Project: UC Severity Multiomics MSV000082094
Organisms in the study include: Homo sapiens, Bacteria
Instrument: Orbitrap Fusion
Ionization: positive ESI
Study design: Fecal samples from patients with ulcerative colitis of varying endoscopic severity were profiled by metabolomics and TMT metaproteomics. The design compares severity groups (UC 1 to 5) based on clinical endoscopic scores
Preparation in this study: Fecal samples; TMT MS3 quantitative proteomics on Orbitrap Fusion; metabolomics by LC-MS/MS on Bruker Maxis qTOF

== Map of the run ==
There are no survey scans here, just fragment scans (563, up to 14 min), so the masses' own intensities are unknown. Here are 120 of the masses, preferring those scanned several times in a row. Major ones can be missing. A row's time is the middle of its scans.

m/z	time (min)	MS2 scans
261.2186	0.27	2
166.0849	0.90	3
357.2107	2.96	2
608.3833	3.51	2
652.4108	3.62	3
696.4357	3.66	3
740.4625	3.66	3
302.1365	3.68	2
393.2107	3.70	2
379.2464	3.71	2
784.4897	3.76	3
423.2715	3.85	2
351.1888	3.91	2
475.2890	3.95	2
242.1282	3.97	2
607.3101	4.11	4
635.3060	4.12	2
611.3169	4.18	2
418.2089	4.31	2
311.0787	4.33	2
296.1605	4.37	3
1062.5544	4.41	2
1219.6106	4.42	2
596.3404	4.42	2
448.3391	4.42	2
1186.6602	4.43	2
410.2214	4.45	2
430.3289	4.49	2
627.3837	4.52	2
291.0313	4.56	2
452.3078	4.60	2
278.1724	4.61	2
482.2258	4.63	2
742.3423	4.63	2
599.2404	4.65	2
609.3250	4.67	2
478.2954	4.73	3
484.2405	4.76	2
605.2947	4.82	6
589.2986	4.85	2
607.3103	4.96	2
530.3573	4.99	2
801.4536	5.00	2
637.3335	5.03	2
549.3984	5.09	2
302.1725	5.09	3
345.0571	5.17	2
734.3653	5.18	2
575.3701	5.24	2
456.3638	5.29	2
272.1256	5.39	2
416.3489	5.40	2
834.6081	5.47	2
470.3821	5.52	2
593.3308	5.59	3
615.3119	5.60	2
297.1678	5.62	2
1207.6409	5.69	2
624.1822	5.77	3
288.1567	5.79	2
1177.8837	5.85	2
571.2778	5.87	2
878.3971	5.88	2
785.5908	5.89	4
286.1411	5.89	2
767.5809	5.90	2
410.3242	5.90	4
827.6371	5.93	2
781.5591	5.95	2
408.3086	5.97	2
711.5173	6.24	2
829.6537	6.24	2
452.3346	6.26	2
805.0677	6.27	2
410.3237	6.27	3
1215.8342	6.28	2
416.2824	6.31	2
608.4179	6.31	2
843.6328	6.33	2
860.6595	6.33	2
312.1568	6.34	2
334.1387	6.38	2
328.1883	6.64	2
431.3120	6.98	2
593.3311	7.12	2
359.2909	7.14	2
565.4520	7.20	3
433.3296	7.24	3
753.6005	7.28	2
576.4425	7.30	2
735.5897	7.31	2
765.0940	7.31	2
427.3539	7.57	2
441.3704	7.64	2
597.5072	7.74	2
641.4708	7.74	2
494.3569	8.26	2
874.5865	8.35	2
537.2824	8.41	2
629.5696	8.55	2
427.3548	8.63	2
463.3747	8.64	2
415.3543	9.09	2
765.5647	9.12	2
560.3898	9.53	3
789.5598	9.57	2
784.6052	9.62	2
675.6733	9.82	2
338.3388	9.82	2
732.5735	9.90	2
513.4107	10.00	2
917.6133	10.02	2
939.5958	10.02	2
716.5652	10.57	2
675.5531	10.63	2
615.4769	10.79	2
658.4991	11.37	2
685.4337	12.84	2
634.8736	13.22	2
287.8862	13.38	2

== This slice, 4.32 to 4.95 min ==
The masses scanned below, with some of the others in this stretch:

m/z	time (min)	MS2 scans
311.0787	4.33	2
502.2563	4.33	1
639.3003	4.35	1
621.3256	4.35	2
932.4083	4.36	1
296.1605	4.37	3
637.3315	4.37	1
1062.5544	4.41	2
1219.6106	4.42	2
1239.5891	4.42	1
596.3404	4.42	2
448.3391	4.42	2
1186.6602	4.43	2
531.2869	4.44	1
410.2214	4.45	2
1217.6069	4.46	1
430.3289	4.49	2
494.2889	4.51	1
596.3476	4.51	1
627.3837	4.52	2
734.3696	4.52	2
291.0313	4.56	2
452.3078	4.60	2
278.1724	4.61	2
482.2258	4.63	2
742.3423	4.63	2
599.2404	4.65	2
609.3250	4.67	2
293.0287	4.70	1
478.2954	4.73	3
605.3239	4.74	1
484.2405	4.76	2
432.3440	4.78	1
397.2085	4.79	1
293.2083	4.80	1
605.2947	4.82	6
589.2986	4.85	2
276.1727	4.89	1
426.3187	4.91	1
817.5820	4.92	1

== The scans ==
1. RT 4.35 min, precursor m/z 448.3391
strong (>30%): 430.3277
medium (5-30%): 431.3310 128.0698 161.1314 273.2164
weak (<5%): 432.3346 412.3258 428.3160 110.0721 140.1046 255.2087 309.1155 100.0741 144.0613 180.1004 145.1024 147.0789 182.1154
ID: The ion is C27H46NO4+. Estimated probability 1.00. Likely class: Steroids and steroid derivatives.
Peaks: 430.3277: C27H44NO3+ (loss of H2O); 273.2164: C19H29O+ (loss of C8H17NO3); 161.1314: C12H17+; 128.0698: C6H10NO2+

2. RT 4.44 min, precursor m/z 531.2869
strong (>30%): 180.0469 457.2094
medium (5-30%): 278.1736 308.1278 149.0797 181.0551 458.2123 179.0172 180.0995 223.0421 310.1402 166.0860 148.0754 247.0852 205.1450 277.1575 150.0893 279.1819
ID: No confident match or formula.

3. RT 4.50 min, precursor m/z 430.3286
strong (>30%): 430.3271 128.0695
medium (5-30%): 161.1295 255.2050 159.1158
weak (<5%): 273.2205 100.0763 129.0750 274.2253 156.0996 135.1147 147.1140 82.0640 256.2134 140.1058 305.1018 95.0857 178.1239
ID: Likely formula C27H43NO3 ([M+H]+, ion C27H44NO3+). Estimated probability 0.82. Likely class: Steroids and steroid derivatives.
Peaks: 430.3271: C27H44NO3+ (precursor); 273.2205: C19H29O+ (loss of C8H15NO2); 161.1295: C12H17+; 159.1158: C12H15+; 156.0996: C8H14NO2+; 147.1140: C11H15+; 140.1058: C8H14NO+; 135.1147: C10H15+; 128.0695: C6H10NO2+; 100.0763: C5H10NO+; 95.0857: C7H11+; 82.0640: C5H8N+

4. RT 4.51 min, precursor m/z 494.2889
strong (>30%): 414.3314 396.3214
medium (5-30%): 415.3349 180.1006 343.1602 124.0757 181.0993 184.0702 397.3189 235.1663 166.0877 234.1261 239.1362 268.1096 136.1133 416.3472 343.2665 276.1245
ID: Likely formula C27H43NO5S ([M+H]+, ion C27H44NO5S+). A better scan would help confirm this. Estimated probability 0.76.
Peaks: 414.3314: C27H44NO2+ (loss of SO3); 396.3214: C27H42NO+ (loss of H2O4S); 343.2665: C20H39O2S+ (loss of C7H5NO3); 276.1245: C12H22NO4S+; 235.1663: C15H23O2+; 234.1261: C17H16N+; 181.0993: C14H13+; 180.1006: C10H14NO2+; 166.0877: C6H16NO2S+; 124.0757: C7H10NO+

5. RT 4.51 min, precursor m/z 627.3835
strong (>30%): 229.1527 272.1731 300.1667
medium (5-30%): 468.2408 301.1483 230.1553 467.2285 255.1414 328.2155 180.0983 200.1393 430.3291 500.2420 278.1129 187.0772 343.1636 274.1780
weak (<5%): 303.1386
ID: Likely formula C33H50N6O6 ([M+H]+, ion C33H51N6O6+). Estimated probability 0.86. Likely class: Polypeptides. A better scan would help confirm this.
Peaks: 500.2420: C25H34N5O6+ (loss of C8H17N); 468.2408: C26H34N3O5+ (loss of C7H17N3O); 467.2285: C25H31N4O5+ (loss of C8H20N2O); 328.2155: C11H30N5O6+; 301.1483: C12H21N4O5+; 272.1731: C16H22N3O+; 229.1527: C11H21N2O3+

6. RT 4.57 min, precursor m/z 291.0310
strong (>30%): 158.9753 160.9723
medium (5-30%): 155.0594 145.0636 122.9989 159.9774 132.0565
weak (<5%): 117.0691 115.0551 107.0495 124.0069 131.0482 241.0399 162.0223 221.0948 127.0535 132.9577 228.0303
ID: Ion formula probably C16H13Cl2O+. Estimated probability 0.89.
Peaks: 158.9753: C7H5Cl2+ (loss of C9H8O); 145.0636: C10H9O+ (loss of C6H4Cl2); 122.9989: C7H4Cl+ (loss of C9H9ClO); 117.0691: C9H9+ (loss of C7H4Cl2O); 115.0551: C9H7+ (loss of C7H6Cl2O)

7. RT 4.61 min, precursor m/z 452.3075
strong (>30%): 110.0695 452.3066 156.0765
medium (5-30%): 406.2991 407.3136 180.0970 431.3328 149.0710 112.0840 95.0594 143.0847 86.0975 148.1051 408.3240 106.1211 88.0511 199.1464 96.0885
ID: Ion formula probably C24H42N3O5+. Estimated probability 0.59.
Peaks: 452.3066: C24H42N3O5+ (precursor); 406.2991: C23H40N3O3+ (loss of CH2O2); 199.1464: C15H19+; 180.0970: C5H14N3O4+; 156.0765: C6H10N3O2+; 149.0710: C8H9N2O+; 148.1051: C5H14N3O2+; 143.0847: C11H11+; 110.0695: C5H8N3+; 95.0594: C5H7N2+; 86.0975: C5H12N+
Ranked candidates for C24H41N3O5 [M+H]+: O=C(O)CCCCCCCCCCCCCCCCC(=O)NC(Cc1cnc[nH]1)C(=O)O (in silico) 0.12; something else 0.88

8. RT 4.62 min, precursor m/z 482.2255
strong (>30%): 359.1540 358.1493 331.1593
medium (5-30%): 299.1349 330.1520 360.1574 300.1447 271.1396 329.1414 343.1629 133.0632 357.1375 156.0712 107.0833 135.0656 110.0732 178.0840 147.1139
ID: Likely formula C26H31N3O6 ([M+H]+, ion C26H32N3O6+). Estimated probability 0.74. Likely class: Tetrapyrroles and derivatives.
Peaks: 359.1540: C19H23N2O5+ (loss of C7H9NO); 331.1593: C18H23N2O4+ (loss of C8H9NO2); 299.1349: C17H19N2O3+ (loss of C9H13NO3); 178.0840: C10H12NO2+; 147.1139: C11H15+; 135.0656: C5H11O4+; 133.0632: C9H9O+; 107.0833: C8H11+

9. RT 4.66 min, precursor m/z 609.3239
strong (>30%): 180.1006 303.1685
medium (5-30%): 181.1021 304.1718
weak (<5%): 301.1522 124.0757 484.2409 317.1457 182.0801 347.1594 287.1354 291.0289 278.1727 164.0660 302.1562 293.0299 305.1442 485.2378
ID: Likely formula C33H44N4O7 ([M+H]+, ion C33H45N4O7+). Estimated probability 0.87. Likely class: Tetrapyrroles and derivatives.
Peaks: 301.1522: C17H21N2O3+; 180.1006: C10H14NO2+; 124.0757: C7H10NO+

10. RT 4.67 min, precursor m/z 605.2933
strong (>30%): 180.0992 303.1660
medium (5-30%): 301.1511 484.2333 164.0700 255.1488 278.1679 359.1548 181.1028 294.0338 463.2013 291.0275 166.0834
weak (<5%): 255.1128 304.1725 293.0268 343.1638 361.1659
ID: Likely formula C33H40N4O7 ([M+H]+, ion C33H41N4O7+). Estimated probability 0.90. Likely class: Tetrapyrroles and derivatives.
Peaks: 484.2333: C27H34NO7+ (loss of C6H7N3); 463.2013: C30H27N2O3+; 304.1725: C14H26NO6+; 278.1679: C11H24N3O5+; 255.1488: C16H19N2O+; 164.0700: C9H10NO2+

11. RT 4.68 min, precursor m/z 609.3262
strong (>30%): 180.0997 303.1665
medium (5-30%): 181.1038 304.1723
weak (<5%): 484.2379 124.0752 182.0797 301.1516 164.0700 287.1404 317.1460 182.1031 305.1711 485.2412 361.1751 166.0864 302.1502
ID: Likely formula C33H44N4O7 ([M+H]+, ion C33H45N4O7+). Estimated probability 0.87.
Peaks: 484.2379: C26H34N3O6+ (loss of C7H11NO); 180.0997: C10H14NO2+; 124.0752: C7H10NO+

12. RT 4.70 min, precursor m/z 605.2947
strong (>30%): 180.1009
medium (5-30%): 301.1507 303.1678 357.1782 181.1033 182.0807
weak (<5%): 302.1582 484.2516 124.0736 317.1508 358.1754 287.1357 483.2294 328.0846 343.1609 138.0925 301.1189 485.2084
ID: Likely formula C33H40N4O7 ([M+H]+, ion C33H41N4O7+). Estimated probability 0.90. Likely class: Tetrapyrroles and derivatives.
Peaks: 484.2516: C30H34N3O3+ (loss of C3H7NO4); 303.1678: C17H23N2O3+; 302.1582: C14H24NO6+; 182.0807: C9H12NO3+; 180.1009: C10H14NO2+; 124.0736: C7H10NO+

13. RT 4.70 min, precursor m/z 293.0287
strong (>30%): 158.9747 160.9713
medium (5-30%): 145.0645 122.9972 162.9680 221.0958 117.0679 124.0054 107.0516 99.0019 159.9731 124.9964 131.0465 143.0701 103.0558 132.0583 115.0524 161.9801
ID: Probably not a sample metabolite as such: calcium adduct ion, CaC10H14O6Na+. Estimated probability 0.53.

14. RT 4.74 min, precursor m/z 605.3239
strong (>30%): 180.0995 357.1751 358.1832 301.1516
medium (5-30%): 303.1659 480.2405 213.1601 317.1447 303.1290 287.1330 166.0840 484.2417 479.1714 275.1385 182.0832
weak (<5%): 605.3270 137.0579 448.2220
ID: Ion formula probably C34H45N4O6+. A better scan would help confirm this. Estimated probability 0.67.
Peaks: 605.3270: C34H45N4O6+ (precursor); 480.2405: C27H34N3O5+ (loss of C7H11NO); 287.1330: C11H19N4O5+; 180.0995: C10H14NO2+; 166.0840: C9H12NO2+; 137.0579: C8H9O2+

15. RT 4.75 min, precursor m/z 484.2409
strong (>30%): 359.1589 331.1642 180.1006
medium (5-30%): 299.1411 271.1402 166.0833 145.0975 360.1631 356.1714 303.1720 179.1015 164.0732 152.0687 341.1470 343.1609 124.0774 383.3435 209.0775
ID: Likely formula C26H33N3O6 ([M+H]+, ion C26H34N3O6+). A better scan would help confirm this. Estimated probability 0.88.
Peaks: 356.1714: C23H22N3O+; 343.1609: C19H23N2O4+ (loss of C7H11NO2); 303.1720: C22H23O+ (loss of C4H11N3O5); 271.1402: C16H19N2O2+; 180.1006: C10H14NO2+; 179.1015: C6H15N2O4+; 166.0833: C9H12NO2+; 152.0687: C8H10NO2+; 145.0975: C6H13N2O2+

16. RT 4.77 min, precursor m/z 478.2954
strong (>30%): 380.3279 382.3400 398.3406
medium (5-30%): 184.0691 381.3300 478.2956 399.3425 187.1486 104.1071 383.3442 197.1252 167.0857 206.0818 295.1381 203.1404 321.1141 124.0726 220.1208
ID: Precursor loses SO3 to 398.3406. Small ions: 104.1071 C5H14NO+.

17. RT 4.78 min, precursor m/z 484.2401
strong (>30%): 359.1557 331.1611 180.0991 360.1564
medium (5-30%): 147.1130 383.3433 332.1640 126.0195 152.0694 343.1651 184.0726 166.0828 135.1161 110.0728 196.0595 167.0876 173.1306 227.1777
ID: Likely formula C26H33N3O6 ([M+H]+, ion C26H34N3O6+). A better scan would help confirm this. Estimated probability 0.78.
Peaks: 359.1557: C19H23N2O5+ (loss of C7H11NO); 331.1611: C18H23N2O4+ (loss of C8H11NO2); 227.1777: C17H23+; 196.0595: C9H10NO4+; 180.0991: C10H14NO2+; 173.1306: C13H17+; 152.0694: C8H10NO2+; 147.1130: C6H15N2O2+; 135.1161: C10H15+

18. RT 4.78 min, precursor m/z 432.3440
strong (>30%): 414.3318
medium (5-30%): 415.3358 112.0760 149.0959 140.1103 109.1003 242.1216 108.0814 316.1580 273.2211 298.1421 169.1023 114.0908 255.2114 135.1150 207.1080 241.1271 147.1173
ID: Ion formula probably C27H46NO3+. Estimated probability 0.87.
Peaks: 414.3318: C27H44NO2+ (loss of H2O); 273.2211: C19H29O+ (loss of C8H17NO2); 255.2114: C19H27+ (loss of C8H19NO3); 149.0959: C10H13O+; 147.1173: C11H15+; 135.1150: C10H15+; 114.0908: C6H12NO+; 112.0760: C6H10NO+; 109.1003: C8H13+; 108.0814: C7H10N+

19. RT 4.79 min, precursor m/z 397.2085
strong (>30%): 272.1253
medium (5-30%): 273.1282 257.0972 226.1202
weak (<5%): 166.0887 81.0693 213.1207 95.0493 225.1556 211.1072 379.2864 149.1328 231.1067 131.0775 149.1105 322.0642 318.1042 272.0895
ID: Likely formula C23H28N2O4 ([M+H]+, ion C23H29N2O4+). A better scan would help confirm this. Estimated probability 0.73.
Peaks: 272.1253: C16H18NO3+ (loss of C7H11NO); 226.1202: C15H16NO+ (loss of C8H13NO3); 225.1556: C12H21N2O2+ (loss of C11H8O2); 213.1207: C10H17N2O3+ (loss of C13H12O); 211.1072: C10H15N2O3+ (loss of C13H14O); 149.1328: C11H17+; 95.0493: C6H7O+; 81.0693: C6H9+

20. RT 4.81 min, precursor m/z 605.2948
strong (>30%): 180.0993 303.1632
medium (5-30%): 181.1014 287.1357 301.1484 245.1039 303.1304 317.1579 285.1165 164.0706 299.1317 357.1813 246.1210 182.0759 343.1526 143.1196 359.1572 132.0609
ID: Ion formula probably C33H41N4O7+. Estimated probability 0.54. Likely class: Tetrapyrroles and derivatives.
Peaks: 303.1632: C12H23N4O5+; 301.1484: C12H21N4O5+; 299.1317: C12H19N4O5+; 285.1165: C11H17N4O5+; 246.1210: C13H16N3O2+; 182.0759: C4H12N3O5+; 164.0706: C9H10NO2+

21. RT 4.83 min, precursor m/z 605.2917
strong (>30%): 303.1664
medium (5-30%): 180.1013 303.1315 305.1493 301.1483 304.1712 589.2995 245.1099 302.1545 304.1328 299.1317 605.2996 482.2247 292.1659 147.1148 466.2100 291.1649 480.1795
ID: Likely formula C33H40N4O7 ([M+H]+, ion C33H41N4O7+). Estimated probability 0.91. Likely class: Tetrapyrroles and derivatives. A better scan would help confirm this.
Peaks: 605.2996: C33H41N4O7+ (precursor); 480.1795: C30H26NO5+; 303.1315: C16H19N2O4+; 301.1483: C12H21N4O5+; 299.1317: C12H19N4O5+; 180.1013: C10H14NO2+; 147.1148: C11H15+

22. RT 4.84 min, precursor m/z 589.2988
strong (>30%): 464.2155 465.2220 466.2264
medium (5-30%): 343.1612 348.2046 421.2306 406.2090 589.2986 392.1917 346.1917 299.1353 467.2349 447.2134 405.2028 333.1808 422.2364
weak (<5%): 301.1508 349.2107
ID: Likely formula C33H40N4O6 ([M+H]+, ion C33H41N4O6+). Estimated probability 0.87.
Peaks: 589.2986: C33H41N4O6+ (precursor); 465.2220: C28H33O6+ (loss of C5H8N4); 447.2134: C28H31O5+ (loss of C5H10N4O); 392.1917: C23H26N3O3+ (loss of C10H15NO3); 348.2046: C22H26N3O+
Ranked candidates for C33H40N4O6 [M+H]+: CC=C1C(=CC2=NC(=Cc3[nH]c(CC4NC(=O)C(CC)=C4C)c(C)c3CCC(=O)O)C(CCC(=O)O)=C2C)NC(=O)C1C (in silico) 0.13; something else 0.87

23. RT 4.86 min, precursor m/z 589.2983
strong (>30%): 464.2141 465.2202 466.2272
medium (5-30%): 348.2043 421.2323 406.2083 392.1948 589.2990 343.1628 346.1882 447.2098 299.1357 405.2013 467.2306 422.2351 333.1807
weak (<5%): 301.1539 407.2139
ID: Likely formula C33H40N4O6 ([M+H]+, ion C33H41N4O6+). Estimated probability 0.87. Likely class: Tetrapyrroles and derivatives.
Peaks: 589.2990: C33H41N4O6+ (precursor); 466.2272: C26H32N3O5+ (loss of C7H9NO); 465.2202: C28H33O6+ (loss of C5H8N4); 447.2098: C28H31O5+ (loss of C5H10N4O); 406.2083: C24H28N3O3+ (loss of C9H13NO3); 348.2043: C22H26N3O+; 346.1882: C22H24N3O+
Ranked candidates for C33H40N4O6 [M+H]+: CC=C1C(=CC2=NC(=Cc3[nH]c(CC4NC(=O)C(CC)=C4C)c(C)c3CCC(=O)O)C(CCC(=O)O)=C2C)NC(=O)C1C (in silico) 0.13; something else 0.87

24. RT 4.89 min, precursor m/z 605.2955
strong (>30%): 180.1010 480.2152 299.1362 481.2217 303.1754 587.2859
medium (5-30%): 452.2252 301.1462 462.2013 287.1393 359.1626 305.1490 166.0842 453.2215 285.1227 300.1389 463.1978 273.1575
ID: Likely formula C33H40N4O7 ([M+H]+, ion C33H41N4O7+). Estimated probability 0.91. Likely class: Tetrapyrroles and derivatives. A better scan would help confirm this.
Peaks: 587.2859: C33H39N4O6+ (loss of H2O); 481.2217: C28H33O7+ (loss of C5H8N4); 480.2152: C31H30NO4+; 359.1626: C24H23O3+; 301.1462: C12H21N4O5+; 273.1575: C16H21N2O2+; 180.1010: C10H14NO2+; 166.0842: C9H12NO2+

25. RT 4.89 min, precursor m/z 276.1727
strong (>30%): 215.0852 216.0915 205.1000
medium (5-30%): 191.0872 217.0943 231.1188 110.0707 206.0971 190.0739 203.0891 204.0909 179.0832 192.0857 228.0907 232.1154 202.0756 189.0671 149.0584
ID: Candidate ion formulas, none certain: C20H22N+ 0.57. Top candidate: [M+H]+ of C20H21N. Assuming C20H22N+: fragments: 206.0971 C15H12N+, 205.1000 C16H13+, 189.0671 C15H9+, 179.0832 C14H11+.

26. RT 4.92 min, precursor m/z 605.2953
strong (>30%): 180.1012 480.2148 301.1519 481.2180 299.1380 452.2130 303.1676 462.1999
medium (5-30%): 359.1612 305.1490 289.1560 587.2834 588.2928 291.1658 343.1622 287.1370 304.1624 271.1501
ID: Likely formula C33H40N4O7 ([M+H]+, ion C33H41N4O7+). Estimated probability 0.95. Likely class: Tetrapyrroles and derivatives.
Peaks: 587.2834: C33H39N4O6+ (loss of H2O); 481.2180: C28H33O7+ (loss of C5H8N4); 452.2130: C25H30N3O5+ (loss of C8H11NO2); 304.1624: C16H22N3O3+; 289.1560: C21H21O+; 287.1370: C16H19N2O3+; 180.1012: C10H14NO2+

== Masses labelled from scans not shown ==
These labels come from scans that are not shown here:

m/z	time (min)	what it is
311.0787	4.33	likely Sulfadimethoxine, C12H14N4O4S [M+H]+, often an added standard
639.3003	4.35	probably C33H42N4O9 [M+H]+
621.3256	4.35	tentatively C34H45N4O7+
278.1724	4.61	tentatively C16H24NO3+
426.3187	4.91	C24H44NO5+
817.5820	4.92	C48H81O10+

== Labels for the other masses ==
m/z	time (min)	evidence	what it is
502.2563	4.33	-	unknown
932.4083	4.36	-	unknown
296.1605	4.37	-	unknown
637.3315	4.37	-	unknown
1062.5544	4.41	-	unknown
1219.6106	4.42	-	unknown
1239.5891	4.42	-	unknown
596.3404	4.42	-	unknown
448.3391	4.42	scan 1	C27H46NO4+
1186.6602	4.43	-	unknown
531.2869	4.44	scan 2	unknown
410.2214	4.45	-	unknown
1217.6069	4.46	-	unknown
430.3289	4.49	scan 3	probably C27H43NO3 [M+H]+
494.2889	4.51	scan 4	probably C27H43NO5S [M+H]+
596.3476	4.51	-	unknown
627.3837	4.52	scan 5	probably C33H50N6O6 [M+H]+
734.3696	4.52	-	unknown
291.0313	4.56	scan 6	tentatively C16H13Cl2O+
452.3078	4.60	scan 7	tentatively C24H42N3O5+
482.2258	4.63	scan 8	probably C26H31N3O6 [M+H]+
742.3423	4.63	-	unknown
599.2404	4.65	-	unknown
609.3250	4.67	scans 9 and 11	probably C33H44N4O7 [M+H]+
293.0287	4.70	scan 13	probably a calcium adduct ion
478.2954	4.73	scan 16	unknown
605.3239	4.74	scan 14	tentatively C34H45N4O6+
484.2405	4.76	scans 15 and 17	probably C26H33N3O6 [M+H]+
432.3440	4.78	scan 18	tentatively C27H46NO3+
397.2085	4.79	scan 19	probably C23H28N2O4 [M+H]+
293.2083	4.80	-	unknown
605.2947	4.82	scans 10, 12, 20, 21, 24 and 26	probably C33H40N4O7 [M+H]+
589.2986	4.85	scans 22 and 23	probably C33H40N4O6 [M+H]+
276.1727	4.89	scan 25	unknown